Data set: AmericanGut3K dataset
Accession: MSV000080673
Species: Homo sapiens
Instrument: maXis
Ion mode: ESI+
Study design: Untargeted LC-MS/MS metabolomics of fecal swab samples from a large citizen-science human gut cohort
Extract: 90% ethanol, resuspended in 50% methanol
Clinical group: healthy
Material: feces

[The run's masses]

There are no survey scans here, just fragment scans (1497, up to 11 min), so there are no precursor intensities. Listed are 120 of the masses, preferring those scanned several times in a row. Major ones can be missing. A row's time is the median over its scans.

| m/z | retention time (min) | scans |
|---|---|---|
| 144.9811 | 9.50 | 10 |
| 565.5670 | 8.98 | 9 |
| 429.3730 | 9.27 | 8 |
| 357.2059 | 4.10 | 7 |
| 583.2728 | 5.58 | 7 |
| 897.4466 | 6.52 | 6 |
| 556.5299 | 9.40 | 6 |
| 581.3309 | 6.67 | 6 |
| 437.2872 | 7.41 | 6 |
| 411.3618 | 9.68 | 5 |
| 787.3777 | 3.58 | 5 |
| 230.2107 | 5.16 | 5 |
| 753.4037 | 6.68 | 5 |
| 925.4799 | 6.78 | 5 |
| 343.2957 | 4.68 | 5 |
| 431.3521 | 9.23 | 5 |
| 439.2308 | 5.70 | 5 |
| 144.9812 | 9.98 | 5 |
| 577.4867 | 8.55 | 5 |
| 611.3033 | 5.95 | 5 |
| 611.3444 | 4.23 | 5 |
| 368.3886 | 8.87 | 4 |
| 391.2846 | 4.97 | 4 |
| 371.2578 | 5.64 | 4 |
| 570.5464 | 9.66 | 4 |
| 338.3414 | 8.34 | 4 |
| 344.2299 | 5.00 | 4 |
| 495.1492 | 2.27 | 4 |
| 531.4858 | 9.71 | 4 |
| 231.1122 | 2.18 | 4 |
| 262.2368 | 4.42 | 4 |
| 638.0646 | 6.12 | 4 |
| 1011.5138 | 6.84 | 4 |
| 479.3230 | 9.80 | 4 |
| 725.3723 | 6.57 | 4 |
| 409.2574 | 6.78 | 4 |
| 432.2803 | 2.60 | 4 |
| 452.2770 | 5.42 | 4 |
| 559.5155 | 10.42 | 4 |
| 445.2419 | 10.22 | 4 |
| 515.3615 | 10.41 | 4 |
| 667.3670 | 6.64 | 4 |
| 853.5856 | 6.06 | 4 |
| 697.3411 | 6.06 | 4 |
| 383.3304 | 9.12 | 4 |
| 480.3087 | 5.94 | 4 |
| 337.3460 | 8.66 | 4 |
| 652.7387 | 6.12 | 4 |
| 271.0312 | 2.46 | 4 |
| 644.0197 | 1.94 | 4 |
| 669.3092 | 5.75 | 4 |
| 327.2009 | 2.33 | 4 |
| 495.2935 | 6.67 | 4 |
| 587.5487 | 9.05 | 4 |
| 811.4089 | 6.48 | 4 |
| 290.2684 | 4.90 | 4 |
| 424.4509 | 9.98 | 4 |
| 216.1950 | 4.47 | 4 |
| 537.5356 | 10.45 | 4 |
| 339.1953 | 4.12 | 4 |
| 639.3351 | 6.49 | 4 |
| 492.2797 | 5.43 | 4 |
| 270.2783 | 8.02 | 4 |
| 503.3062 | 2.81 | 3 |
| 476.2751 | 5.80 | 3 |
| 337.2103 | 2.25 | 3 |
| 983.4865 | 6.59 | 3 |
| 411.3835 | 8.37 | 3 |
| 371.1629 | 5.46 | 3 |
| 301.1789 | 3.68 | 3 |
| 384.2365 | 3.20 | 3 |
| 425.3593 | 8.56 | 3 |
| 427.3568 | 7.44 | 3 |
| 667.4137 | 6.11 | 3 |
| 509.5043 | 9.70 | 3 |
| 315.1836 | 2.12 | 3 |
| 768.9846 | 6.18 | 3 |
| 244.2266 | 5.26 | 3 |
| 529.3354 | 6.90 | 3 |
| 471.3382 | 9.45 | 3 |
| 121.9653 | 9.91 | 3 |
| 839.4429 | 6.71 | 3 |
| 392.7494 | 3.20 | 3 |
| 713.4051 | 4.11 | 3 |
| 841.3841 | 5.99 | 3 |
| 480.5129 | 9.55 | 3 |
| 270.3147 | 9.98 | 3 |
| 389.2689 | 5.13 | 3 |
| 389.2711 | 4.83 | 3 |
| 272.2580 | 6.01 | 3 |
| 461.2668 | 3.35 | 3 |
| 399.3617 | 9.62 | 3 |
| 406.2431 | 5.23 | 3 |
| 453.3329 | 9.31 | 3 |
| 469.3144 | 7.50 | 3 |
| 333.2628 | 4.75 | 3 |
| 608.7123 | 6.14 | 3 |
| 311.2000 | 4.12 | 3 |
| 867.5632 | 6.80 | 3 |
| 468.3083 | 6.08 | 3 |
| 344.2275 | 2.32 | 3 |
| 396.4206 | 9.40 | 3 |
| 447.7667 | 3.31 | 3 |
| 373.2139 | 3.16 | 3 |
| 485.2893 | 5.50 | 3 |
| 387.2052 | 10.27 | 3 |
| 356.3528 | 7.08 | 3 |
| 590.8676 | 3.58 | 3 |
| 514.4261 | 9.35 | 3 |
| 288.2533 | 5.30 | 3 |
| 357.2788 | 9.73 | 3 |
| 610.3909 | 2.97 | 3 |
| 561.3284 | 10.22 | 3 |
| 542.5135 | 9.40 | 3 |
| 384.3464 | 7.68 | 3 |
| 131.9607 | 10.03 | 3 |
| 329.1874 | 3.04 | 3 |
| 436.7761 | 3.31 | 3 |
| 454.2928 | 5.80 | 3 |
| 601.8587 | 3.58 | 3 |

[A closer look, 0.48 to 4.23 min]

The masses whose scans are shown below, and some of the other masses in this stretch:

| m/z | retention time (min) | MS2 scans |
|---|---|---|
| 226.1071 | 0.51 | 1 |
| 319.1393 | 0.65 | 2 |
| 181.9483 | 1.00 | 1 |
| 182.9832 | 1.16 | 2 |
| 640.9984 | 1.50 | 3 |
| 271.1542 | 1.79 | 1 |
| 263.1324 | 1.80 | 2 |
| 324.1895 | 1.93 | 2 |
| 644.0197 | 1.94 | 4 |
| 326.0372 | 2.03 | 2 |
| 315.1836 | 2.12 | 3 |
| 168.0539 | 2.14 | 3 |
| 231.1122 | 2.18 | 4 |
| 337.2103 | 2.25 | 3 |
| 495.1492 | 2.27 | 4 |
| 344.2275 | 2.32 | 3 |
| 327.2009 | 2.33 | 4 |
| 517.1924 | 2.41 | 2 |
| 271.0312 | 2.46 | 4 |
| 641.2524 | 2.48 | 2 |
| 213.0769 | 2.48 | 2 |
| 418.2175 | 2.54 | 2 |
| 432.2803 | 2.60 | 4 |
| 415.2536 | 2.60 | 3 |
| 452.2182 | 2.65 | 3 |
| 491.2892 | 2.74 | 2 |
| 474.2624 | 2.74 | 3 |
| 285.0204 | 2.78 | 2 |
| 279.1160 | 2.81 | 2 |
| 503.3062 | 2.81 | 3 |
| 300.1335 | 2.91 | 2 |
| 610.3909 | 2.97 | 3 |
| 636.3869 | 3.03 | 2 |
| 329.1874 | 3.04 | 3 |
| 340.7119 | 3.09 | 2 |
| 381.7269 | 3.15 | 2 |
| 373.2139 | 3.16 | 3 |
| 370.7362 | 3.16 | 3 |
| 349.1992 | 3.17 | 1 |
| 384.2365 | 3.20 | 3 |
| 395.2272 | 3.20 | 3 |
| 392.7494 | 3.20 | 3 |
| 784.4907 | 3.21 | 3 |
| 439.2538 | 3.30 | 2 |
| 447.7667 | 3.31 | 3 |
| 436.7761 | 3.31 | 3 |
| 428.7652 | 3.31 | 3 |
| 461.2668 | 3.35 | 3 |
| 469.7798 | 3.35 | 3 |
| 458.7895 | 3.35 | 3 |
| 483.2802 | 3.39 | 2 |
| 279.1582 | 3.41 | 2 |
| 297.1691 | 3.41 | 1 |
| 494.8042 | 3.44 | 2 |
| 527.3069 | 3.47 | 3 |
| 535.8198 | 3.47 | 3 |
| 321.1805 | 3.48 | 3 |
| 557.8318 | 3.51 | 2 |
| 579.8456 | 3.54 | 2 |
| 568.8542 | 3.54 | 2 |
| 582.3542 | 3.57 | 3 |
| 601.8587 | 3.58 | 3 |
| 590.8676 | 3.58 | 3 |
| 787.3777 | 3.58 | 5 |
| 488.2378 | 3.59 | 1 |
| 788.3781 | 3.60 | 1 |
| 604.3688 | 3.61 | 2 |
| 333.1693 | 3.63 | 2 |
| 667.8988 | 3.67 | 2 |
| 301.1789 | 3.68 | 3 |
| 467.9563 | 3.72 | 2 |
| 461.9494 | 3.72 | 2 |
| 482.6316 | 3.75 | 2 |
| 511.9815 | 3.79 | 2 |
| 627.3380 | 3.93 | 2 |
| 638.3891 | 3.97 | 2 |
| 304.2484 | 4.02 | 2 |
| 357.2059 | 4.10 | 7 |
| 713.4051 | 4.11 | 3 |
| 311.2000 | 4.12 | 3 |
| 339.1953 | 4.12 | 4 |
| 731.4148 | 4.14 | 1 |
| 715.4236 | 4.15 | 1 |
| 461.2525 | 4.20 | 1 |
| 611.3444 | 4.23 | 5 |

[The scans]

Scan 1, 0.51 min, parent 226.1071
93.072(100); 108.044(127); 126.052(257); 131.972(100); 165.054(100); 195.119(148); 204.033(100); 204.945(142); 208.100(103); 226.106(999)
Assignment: Ion formula probably C11H16NO4+.

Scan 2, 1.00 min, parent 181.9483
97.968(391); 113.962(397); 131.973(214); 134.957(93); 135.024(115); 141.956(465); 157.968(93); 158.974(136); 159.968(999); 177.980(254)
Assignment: Likely inorganic or metal-containing ion. Estimated probability 0.80.

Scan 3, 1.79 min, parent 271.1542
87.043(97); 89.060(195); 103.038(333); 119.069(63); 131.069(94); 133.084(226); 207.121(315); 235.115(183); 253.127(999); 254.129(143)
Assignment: By mass alone: 119.069 C5H11O3+, 103.038 C4H7O3+, 89.060 C4H9O2+, 87.043 C4H7O2+. Formula: undetermined. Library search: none.

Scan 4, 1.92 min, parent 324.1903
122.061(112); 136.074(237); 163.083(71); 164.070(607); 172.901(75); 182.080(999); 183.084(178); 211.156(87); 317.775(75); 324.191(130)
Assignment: Ion formula probably C16H26N3O4+. This scan alone may not settle the call. Estimated probability 0.73.
Annotated peaks: m/z 122.061 C7H8NO+; m/z 164.070 C9H10NO2+; m/z 182.080 C9H12NO3+; m/z 324.191 precursor

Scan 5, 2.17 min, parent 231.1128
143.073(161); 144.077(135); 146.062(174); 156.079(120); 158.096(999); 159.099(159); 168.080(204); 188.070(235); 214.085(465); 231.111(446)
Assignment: [M+H]+ of C13H14N2O2. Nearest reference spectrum Tetrahydroharman-3-carboxylic acid, c12ccccc1[nH]c1c2CC(C(=O)O)NC1C; the fit is partial, so an isomer is as likely. Belongs to Alkaloids and derivatives / Harmala alkaloids.
Annotated peaks: m/z 143.073 C10H9N+•; m/z 158.096 C11H12N+ loss of C2H3NO2; m/z 168.080 C12H10N+ loss of CH5NO2; m/z 188.070 C11H10NO2+ loss of C2H5N; m/z 214.085 C13H12NO2+ loss of NH3; m/z 231.111 precursor

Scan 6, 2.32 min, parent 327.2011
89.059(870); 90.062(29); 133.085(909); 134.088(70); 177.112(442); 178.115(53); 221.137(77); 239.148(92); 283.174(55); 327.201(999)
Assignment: The ion is C14H31O8+. Estimated probability 1.00. Likely class: Organooxygen compounds.
Annotated peaks: m/z 89.059 C4H9O2+; m/z 133.085 C6H13O3+; m/z 177.112 C8H17O4+; m/z 221.137 C10H21O5+; m/z 239.148 C10H23O6+ loss of C4H8O2; m/z 283.174 C12H27O7+ loss of C2H4O; m/z 327.201 precursor

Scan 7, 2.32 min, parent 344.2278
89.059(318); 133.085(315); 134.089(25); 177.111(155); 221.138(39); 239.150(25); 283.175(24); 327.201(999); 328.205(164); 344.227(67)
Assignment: C14H30O8, seen as [M+NH4]+; assigned to heptaethylene glycol, OCCOCCOCCOCCOCCOCCOCCO. Estimated probability 0.97. Likely class: Organooxygen compounds.
Annotated peaks: m/z 89.059 C4H9O2+; m/z 133.085 C6H13O3+; m/z 177.111 C8H17O4+; m/z 327.201 C14H31O8+ loss of NH3; m/z 344.227 precursor
Possible structures for C14H30O8 [M+NH4]+ (probability): heptaethylene glycol, OCCOCCOCCOCCOCCOCCOCCO: 0.97; none of these: 0.03

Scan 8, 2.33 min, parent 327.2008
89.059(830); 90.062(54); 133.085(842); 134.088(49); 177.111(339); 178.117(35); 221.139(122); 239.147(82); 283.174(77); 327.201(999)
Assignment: Elutes with scan 7, and the two masses fit one molecule, C14H30O8, as [M+NH4]+ there and [M+H]+ here. That would make the ion C14H31O8+.
Annotated peaks: m/z 89.059 C4H9O2+; m/z 133.085 C6H13O3+; m/z 177.111 C8H17O4+; m/z 221.139 C10H21O5+; m/z 239.147 C10H23O6+ loss of C4H8O2; m/z 283.174 C12H27O7+ loss of C2H4O; m/z 327.201 precursor

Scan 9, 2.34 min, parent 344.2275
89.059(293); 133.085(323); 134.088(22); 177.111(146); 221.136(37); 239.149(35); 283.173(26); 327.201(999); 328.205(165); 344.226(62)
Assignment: C14H30O8, seen as [M+NH4]+; assigned to heptaethylene glycol, OCCOCCOCCOCCOCCOCCOCCO. Estimated probability 0.97. Likely class: Organooxygen compounds.
Annotated peaks: m/z 89.059 C4H9O2+; m/z 133.085 C6H13O3+; m/z 177.111 C8H17O4+; m/z 327.201 C14H31O8+ loss of NH3; m/z 344.226 precursor
Possible structures for C14H30O8 [M+NH4]+ (probability): heptaethylene glycol, OCCOCCOCCOCCOCCOCCOCCO: 0.97; none of these: 0.03

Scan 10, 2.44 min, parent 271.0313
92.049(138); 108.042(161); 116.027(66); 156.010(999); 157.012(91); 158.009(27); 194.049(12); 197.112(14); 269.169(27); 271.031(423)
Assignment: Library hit: sulfamethizole; C9H10N4O2S2; [M+H]+; c1(NS(=O)(=O)c2ccc(N)cc2)nnc(C)s1. (Benzenoids / Benzene and substituted derivatives).
Annotated peaks: m/z 92.049 C6H6N+; m/z 108.042 C4H4N4+•; m/z 116.027 C3H6N3S+; m/z 156.010 C6H6NO2S+; m/z 158.009 C6H8NS2+; m/z 271.031 precursor

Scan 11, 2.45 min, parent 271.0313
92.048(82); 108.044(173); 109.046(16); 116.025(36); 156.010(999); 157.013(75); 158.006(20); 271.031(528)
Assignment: C9H10N4O2S2, seen as [M+H]+. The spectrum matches sulfamethizole, Cc1nnc(NS(=O)(=O)c2ccc(N)cc2)s1 (MSI level 2). (Benzene and substituted derivatives).
Annotated peaks: m/z 108.044 C6H6NO+; m/z 271.031 precursor

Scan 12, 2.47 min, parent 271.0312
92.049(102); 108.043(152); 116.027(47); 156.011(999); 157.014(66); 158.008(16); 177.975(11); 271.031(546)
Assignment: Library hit: sulfamethizole; C9H10N4O2S2; [M+H]+; Cc1nnc(NS(=O)(=O)c2ccc(N)cc2)s1. Compound class: Benzenoids / Benzene and substituted derivatives.
Annotated peaks: m/z 92.049 C6H6N+; m/z 108.043 C6H6NO+; m/z 116.027 C3H6N3S+; m/z 156.011 C6H6NO2S+; m/z 271.031 precursor

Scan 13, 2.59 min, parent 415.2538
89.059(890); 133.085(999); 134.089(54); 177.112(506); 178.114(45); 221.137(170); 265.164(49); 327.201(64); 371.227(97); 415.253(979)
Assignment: Putatively Nonaethylene glycol (C18H38O10, [M+H]+): OCCOCCOCCOCCOCCOCCOCCOCCOCCO. Class: Organooxygen compounds.
Annotated peaks: m/z 89.059 C4H9O2+; m/z 133.085 C6H13O3+; m/z 177.112 C8H17O4+; m/z 221.137 C10H21O5+; m/z 265.164 C12H25O6+; m/z 327.201 C14H31O8+ loss of C4H8O2; m/z 371.227 C16H35O9+ loss of C2H4O; m/z 415.253 precursor

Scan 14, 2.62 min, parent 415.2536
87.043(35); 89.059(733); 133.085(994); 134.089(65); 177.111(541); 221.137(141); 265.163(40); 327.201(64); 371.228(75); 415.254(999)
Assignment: Nonaethylene glycol, C18H38O10, [M+H]+, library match (level 2). SMILES OCCOCCOCCOCCOCCOCCOCCOCCOCCO. (Organic oxygen compounds / Organooxygen compounds).
Annotated peaks: m/z 87.043 C4H7O2+; m/z 89.059 C4H9O2+; m/z 133.085 C6H13O3+; m/z 177.111 C8H17O4+; m/z 221.137 C10H21O5+; m/z 265.163 C12H25O6+; m/z 327.201 C14H31O8+ loss of C4H8O2; m/z 371.228 C16H35O9+ loss of C2H4O; m/z 415.254 precursor

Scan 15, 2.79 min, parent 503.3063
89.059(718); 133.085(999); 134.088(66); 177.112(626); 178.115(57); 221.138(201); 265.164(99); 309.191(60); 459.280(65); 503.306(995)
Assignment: Neutral formula C22H46O12 ([M+H]+); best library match undecaethylene glycol, SMILES OCCOCCOCCOCCOCCOCCOCCOCCOCCOCCOCCO. Belongs to Organic oxygen compounds / Organooxygen compounds.
Annotated peaks: m/z 89.059 C4H9O2+; m/z 133.085 C6H13O3+; m/z 177.112 C8H17O4+; m/z 221.138 C10H21O5+; m/z 265.164 C12H25O6+; m/z 459.280 C20H43O11+ loss of C2H4O; m/z 503.306 precursor

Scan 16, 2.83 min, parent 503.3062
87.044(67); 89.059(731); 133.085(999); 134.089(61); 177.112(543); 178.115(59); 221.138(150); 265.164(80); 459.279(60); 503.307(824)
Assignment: undecaethylene glycol, C22H46O12, [M+H]+, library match (level 2). SMILES OCCOCCOCCOCCOCCOCCOCCOCCOCCOCCOCCO. Compound class: Organic oxygen compounds / Organooxygen compounds.
Annotated peaks: m/z 87.044 C4H7O2+; m/z 89.059 C4H9O2+; m/z 133.085 C6H13O3+; m/z 177.112 C8H17O4+; m/z 221.138 C10H21O5+; m/z 265.164 C12H25O6+; m/z 503.307 precursor

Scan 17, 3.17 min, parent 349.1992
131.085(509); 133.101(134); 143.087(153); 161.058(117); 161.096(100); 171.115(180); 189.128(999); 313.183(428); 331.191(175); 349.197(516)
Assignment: By mass alone: 133.101 C10H13+, 131.085 C10H11+. Formula: undetermined. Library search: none.

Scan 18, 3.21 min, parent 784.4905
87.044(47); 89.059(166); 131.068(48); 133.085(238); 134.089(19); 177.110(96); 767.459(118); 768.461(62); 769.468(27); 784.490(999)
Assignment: The ion is C34H74NO18+. Estimated probability 0.93. Likely class: Organooxygen compounds.
Annotated peaks: m/z 87.044 C4H7O2+; m/z 89.059 C4H9O2+; m/z 133.085 C6H13O3+; m/z 767.459 C34H71O18+ loss of NH3; m/z 768.461 C33H70NO18+ loss of CH4; m/z 784.490 precursor

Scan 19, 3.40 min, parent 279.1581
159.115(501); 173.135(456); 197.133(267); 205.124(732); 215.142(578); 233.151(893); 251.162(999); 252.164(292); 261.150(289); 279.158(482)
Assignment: Ion formula probably C16H23O4+. Another ion of the same compound would help confirm this.

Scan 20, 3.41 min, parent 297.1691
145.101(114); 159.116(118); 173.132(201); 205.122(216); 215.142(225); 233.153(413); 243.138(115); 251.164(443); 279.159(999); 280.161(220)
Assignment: Ion C16H25O5+, likely [M+H]+ of C16H24O5; structure open. Estimated probability 0.98.
Annotated peaks: m/z 145.101 C11H13+; m/z 159.116 C12H15+; m/z 173.132 C13H17+; m/z 205.122 C13H17O2+ loss of C3H8O3; m/z 215.142 C15H19O+; m/z 233.153 C15H21O2+ loss of CH2O2 + H2O; m/z 243.138 C16H19O2+ loss of 3 H2O; m/z 251.164 C15H23O3+ loss of CH2O2; m/z 279.159 C16H23O4+ loss of H2O

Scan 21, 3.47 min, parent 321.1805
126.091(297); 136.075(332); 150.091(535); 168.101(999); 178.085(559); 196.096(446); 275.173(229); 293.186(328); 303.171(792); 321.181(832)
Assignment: Ion C17H25N2O4+, likely [M+H]+ of C17H24N2O4; structure open. Estimated probability 0.91.
Annotated peaks: m/z 126.091 C7H12NO+; m/z 136.075 C8H10NO+; m/z 150.091 C9H12NO+; m/z 168.101 C9H14NO2+; m/z 178.085 C10H12NO2+; m/z 196.096 C10H14NO3+; m/z 293.186 C16H25N2O3+ loss of CO; m/z 303.171 C17H23N2O3+ loss of H2O; m/z 321.181 precursor

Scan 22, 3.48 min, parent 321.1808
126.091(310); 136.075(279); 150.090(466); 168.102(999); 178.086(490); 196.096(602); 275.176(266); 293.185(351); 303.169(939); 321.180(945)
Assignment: Ion C17H25N2O4+, likely [M+H]+ of C17H24N2O4; structure open. Estimated probability 0.91.
Annotated peaks: m/z 126.091 C7H12NO+; m/z 136.075 C8H10NO+; m/z 150.090 C9H12NO+; m/z 168.102 C9H14NO2+; m/z 178.086 C10H12NO2+; m/z 196.096 C10H14NO3+; m/z 275.176 C16H23N2O2+ loss of CH2O2; m/z 293.185 C16H25N2O3+ loss of CO; m/z 303.169 C17H23N2O3+ loss of H2O; m/z 321.180 precursor

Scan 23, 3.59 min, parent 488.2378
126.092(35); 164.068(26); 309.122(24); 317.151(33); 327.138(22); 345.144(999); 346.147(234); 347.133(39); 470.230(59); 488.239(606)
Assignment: The ion is C25H34N3O7+. Estimated probability 0.96.
Annotated peaks: m/z 345.144 C18H21N2O5+; m/z 470.230 C25H32N3O6+ loss of H2O; m/z 488.239 precursor

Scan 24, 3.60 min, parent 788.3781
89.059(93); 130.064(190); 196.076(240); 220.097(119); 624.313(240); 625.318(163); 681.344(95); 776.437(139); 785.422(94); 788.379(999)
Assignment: Ion formula probably C40H51N8O9+. The selected precursor is its M+1 isotope peak. Estimated probability 0.69.

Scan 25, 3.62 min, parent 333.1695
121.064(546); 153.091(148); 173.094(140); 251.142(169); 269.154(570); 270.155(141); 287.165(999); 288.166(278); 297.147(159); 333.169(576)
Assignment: Ion C19H25O5+, likely [M+H]+ of C19H24O5; structure open. Estimated probability 1.00.
Annotated peaks: m/z 121.064 C8H9O+; m/z 153.091 C9H13O2+; m/z 251.142 C18H19O+; m/z 269.154 C18H21O2+ loss of CH2O2 + H2O; m/z 287.165 C18H23O3+ loss of CH2O2; m/z 297.147 C19H21O3+ loss of 2 H2O; m/z 333.169 precursor

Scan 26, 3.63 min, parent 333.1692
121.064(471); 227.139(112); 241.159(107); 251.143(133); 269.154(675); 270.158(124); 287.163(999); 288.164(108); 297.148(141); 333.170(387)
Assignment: Ion C19H25O5+, likely [M+H]+ of C19H24O5; structure open. Estimated probability 0.99.
Annotated peaks: m/z 121.064 C8H9O+; m/z 241.159 C17H21O+ loss of C2H4O4; m/z 251.143 C18H19O+; m/z 269.154 C18H21O2+ loss of CH2O2 + H2O; m/z 287.163 C18H23O3+ loss of CH2O2; m/z 297.148 C19H21O3+ loss of 2 H2O; m/z 333.170 precursor

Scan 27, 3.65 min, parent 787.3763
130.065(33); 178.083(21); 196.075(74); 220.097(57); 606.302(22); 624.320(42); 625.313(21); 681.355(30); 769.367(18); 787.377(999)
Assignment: Ion formula probably C40H51N8O9+. Estimated probability 0.58.
Annotated peaks: m/z 130.065 C9H8N+; m/z 196.075 C13H10NO+; m/z 220.097 C12H14NO3+; m/z 681.355 C39H47N5O6+•; m/z 769.367 C40H49N8O8+ loss of H2O; m/z 787.377 precursor
Possible structures for C40H50N8O9 [M+H]+ (probability): Kasumigamide, NC(N)=NCCCC(NC(=O)CC(O)C(Cc1c[nH]c2ccccc12)NC(=O)CCNC(=O)C(O)Cc1ccccc1)C(=O)NC(C(=O)O)C(O)c1ccccc1: 0.29; none of these: 0.71

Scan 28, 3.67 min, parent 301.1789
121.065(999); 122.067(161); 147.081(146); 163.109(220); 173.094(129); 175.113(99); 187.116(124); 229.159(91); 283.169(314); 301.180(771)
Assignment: The ion is C19H25O3+. Estimated probability 1.00.
Annotated peaks: m/z 121.065 C8H9O+; m/z 147.081 C10H11O+; m/z 229.159 C16H21O+ loss of C3H4O2; m/z 283.169 C19H23O2+ loss of H2O; m/z 301.180 precursor
Possible structures for C19H24O3 [M+H]+ (probability): CC12C=CC(=O)C=C1CCC1C2CCC2(CO)C(=O)CCC12 (in silico): 0.05; CC12C=CC(=O)C=C1CCC1C2C(O)CC2(C)C(=O)CCC12: 0.05; CC12C=CC(=O)C=C1CCC1C2CCC2(C)C(=O)C(O)CC12 (in silico): 0.03; CC12C=CC(=O)C=C1CCC1C2CCC2(C=O)C(O)CCC12: 0.03; none of these: 0.84

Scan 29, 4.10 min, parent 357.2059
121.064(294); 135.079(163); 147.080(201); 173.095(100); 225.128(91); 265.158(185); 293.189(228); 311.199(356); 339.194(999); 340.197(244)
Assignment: The ion is C22H29O4+. Estimated probability 1.00. Likely class: Steroids and steroid derivatives.
Annotated peaks: m/z 121.064 C8H9O+; m/z 135.079 C9H11O+; m/z 147.080 C10H11O+; m/z 173.095 C12H13O+; m/z 225.128 C16H17O+; m/z 265.158 C19H21O+ loss of C3H8O3; m/z 293.189 C21H25O+ loss of CH2O2 + H2O; m/z 311.199 C21H27O2+ loss of CH2O2; m/z 339.194 C22H27O3+ loss of H2O

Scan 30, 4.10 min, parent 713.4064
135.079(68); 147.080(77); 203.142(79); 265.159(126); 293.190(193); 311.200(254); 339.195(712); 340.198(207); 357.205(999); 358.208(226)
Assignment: The ion is C44H57O8+. Estimated probability 0.94. Likely class: Steroids and steroid derivatives.
Annotated peaks: m/z 147.080 C10H11O+; m/z 203.142 C14H19O+; m/z 265.159 C19H21O+; m/z 293.190 C21H25O+; m/z 311.200 C21H27O2+; m/z 339.195 C22H27O3+; m/z 357.205 C22H29O4+

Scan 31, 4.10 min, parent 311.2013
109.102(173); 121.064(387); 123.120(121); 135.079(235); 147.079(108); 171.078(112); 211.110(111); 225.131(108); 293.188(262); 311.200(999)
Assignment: The ion is C21H27O2+. Estimated probability 0.97. Likely class: Steroids and steroid derivatives. May be an in-source fragment.
Annotated peaks: m/z 109.102 C8H13+; m/z 121.064 C8H9O+; m/z 135.079 C9H11O+; m/z 211.110 C15H15O+; m/z 293.188 C21H25O+ loss of H2O; m/z 311.200 precursor

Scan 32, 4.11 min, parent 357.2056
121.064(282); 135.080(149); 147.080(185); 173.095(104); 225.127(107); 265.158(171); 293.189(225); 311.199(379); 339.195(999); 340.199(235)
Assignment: The ion is C22H29O4+. Estimated probability 1.00. Likely class: Steroids and steroid derivatives.
Annotated peaks: m/z 121.064 C8H9O+; m/z 135.080 C9H11O+; m/z 147.080 C10H11O+; m/z 173.095 C12H13O+; m/z 225.127 C16H17O+; m/z 265.158 C19H21O+ loss of C3H8O3; m/z 293.189 C21H25O+ loss of CH2O2 + H2O; m/z 311.199 C21H27O2+ loss of CH2O2; m/z 339.195 C22H27O3+ loss of H2O

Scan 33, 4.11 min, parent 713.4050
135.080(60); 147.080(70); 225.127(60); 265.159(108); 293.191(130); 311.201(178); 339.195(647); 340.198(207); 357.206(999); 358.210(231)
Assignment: The ion is C44H57O8+. Estimated probability 0.94. Likely class: Steroids and steroid derivatives.
Annotated peaks: m/z 135.080 C9H11O+; m/z 147.080 C10H11O+; m/z 225.127 C16H17O+; m/z 265.159 C19H21O+; m/z 293.191 C21H25O+; m/z 311.201 C21H27O2+; m/z 339.195 C22H27O3+; m/z 357.206 C22H29O4+

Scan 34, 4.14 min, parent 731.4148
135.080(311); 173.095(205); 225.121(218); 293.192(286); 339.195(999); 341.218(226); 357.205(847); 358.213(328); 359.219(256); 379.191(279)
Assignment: Ion formula probably C44H59O9+. Another ion of the same compound would help confirm this. Estimated probability 0.69.
Annotated peaks: m/z 135.080 C9H11O+; m/z 173.095 C12H13O+; m/z 339.195 C22H27O3+; m/z 341.218 C15H33O8+; m/z 357.205 C22H29O4+; m/z 358.213 C22H30O4+•; m/z 359.219 C22H31O4+; m/z 379.191 C24H27O4+

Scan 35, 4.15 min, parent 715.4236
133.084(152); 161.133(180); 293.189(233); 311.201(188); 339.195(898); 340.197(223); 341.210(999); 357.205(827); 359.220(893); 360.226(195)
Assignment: By mass alone: 161.133 C12H17+. Formula: undetermined. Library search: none.

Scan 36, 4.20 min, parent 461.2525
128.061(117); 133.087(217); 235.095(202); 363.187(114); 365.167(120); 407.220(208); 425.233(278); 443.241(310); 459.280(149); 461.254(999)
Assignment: Ion formula probably C26H37O7+.

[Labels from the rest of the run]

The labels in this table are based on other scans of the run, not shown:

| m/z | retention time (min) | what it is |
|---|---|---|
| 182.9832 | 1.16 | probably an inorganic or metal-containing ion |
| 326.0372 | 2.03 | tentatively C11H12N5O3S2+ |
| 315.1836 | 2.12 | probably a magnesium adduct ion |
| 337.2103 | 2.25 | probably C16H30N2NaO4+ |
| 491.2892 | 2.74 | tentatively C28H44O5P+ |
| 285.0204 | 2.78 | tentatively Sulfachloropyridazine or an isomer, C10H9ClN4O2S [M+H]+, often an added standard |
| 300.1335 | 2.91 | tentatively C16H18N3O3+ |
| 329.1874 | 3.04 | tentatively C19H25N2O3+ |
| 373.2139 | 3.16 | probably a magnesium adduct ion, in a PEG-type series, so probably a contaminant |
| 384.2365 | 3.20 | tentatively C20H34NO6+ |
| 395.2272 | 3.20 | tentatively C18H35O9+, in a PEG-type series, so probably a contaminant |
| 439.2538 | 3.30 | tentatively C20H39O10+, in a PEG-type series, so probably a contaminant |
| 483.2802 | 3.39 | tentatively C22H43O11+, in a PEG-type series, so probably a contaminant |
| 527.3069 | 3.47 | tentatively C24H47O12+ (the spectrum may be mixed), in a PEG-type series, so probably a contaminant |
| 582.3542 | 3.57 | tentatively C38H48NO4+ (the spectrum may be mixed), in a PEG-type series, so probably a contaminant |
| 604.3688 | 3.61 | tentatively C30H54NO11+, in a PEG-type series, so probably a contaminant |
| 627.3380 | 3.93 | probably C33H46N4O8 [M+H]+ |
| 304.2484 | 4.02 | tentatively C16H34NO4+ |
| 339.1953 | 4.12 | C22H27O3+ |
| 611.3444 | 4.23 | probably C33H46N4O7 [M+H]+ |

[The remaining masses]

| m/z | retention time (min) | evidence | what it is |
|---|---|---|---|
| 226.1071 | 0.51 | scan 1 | tentatively C11H16NO4+ |
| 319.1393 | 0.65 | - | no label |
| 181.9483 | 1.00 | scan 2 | probably an inorganic or metal-containing ion |
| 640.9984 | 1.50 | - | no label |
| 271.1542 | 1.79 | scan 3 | no label |
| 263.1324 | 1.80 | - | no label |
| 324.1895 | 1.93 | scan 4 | tentatively C16H26N3O4+ |
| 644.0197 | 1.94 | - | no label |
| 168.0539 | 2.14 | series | probably a PEG-type polymer or detergent, in a series with steps of C2H4O |
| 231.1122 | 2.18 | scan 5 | tentatively Tetrahydroharman-3-carboxylic acid or an isomer, C13H14N2O2 [M+H]+ |
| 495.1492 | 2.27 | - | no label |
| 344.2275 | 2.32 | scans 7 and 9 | heptaethylene glycol, C14H30O8 [M+NH4]+, usually a lab contaminant |
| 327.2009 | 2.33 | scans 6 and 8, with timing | probably [M+H]+ of the molecule that gives 344.2275 (heptaethylene glycol), usually a lab contaminant |
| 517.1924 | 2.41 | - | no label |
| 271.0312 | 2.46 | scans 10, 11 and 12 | putatively sulfamethizole, C9H10N4O2S2 [M+H]+, often an added standard |
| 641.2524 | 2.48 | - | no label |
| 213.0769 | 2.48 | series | probably a PEG-type polymer or detergent, in a series with steps of C2H4O |
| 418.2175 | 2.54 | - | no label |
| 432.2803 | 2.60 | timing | probably [M+NH4]+ of the molecule that gives 415.2536 (putatively Nonaethylene glycol), usually a lab contaminant |
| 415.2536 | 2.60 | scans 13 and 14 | putatively Nonaethylene glycol, C18H38O10 [M+H]+, usually a lab contaminant |
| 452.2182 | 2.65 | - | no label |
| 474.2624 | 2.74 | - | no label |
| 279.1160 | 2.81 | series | probably a PEG-type polymer or detergent, in a series with steps of C2H4O |
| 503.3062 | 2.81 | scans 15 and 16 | putatively undecaethylene glycol, C22H46O12 [M+H]+, usually a lab contaminant |
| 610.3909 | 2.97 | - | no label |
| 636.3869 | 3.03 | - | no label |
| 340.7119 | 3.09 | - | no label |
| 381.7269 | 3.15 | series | probably a PEG-type polymer or detergent, in a series with steps of C2H4O |
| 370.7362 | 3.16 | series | probably a PEG-type polymer or detergent, in a series with steps of C2H4O |
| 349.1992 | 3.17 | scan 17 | no label |
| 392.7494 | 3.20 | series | probably a PEG-type polymer or detergent, in a series with steps of C2H4O |
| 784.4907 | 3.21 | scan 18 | C34H74NO18+ |
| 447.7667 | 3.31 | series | probably a PEG-type polymer or detergent, in a series with steps of C2H4O |
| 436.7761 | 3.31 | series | probably a PEG-type polymer or detergent, in a series with steps of C2H4O |
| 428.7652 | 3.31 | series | probably a PEG-type polymer or detergent, in a series with steps of C2H4O |
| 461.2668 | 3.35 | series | probably a PEG-type polymer or detergent, in a series with steps of C2H4O |
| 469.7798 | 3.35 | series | probably a PEG-type polymer or detergent, in a series with steps of C2H4O |
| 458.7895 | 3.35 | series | probably a PEG-type polymer or detergent, in a series with steps of C2H4O |
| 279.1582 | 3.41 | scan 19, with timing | probably [M+H-H2O]+ of the molecule that gives 297.1691 (C16H24O5) |
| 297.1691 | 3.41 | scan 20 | probably C16H24O5 [M+H]+ |
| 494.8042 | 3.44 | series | probably a PEG-type polymer or detergent, in a series with steps of C2H4O |
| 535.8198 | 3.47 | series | probably a PEG-type polymer or detergent, in a series with steps of C2H4O |
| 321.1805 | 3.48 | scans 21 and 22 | probably C17H24N2O4 [M+H]+ |
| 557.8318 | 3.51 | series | probably a PEG-type polymer or detergent, in a series with steps of C2H4O |
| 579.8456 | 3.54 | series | probably a PEG-type polymer or detergent, in a series with steps of C2H4O |
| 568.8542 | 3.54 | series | probably a PEG-type polymer or detergent, in a series with steps of C2H4O |
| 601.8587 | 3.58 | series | probably a PEG-type polymer or detergent, in a series with steps of C2H4O |
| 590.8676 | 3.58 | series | probably a PEG-type polymer or detergent, in a series with steps of C2H4O |
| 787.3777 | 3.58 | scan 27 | tentatively C40H51N8O9+ |
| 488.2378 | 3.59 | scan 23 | C25H34N3O7+ |
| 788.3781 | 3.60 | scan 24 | perhaps an isotope peak of C40H51N8O9+ |
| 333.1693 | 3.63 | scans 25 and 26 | probably C19H24O5 [M+H]+ |
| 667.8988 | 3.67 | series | probably a PEG-type polymer or detergent, in a series with steps of C2H4O |
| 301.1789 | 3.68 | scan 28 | C19H25O3+ |
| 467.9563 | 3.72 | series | probably a PEG-type polymer or detergent, in a series with steps of C2H4O |
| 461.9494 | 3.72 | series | probably a PEG-type polymer or detergent, in a series with steps of C2H4O |
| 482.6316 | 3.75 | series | probably a PEG-type polymer or detergent, in a series with steps of C2H4O |
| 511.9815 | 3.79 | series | probably a PEG-type polymer or detergent, in a series with steps of C2H4O |
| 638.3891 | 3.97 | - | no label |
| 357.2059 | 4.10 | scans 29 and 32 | C22H29O4+ |
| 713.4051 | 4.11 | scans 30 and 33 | C44H57O8+ |
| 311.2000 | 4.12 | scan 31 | C21H27O2+ |
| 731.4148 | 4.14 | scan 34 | tentatively C44H59O9+ |
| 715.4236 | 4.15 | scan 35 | no label |
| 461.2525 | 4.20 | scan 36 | tentatively C26H37O7+ |

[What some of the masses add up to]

- At 2.32 min, 2 masses probably come from one molecule, heptaethylene glycol (C14H30O8), usually a lab contaminant: 344.2275 [M+NH4]+ and 327.2009 [M+H]+.
- At 2.60 min, 2 masses probably come from one molecule, putatively Nonaethylene glycol (C18H38O10), usually a lab contaminant: 415.2536 [M+H]+ and 432.2803 [M+NH4]+.
- At 3.41 min, 2 masses probably come from one molecule, C16H24O5: 297.1691 [M+H]+ and 279.1582 [M+H-H2O]+.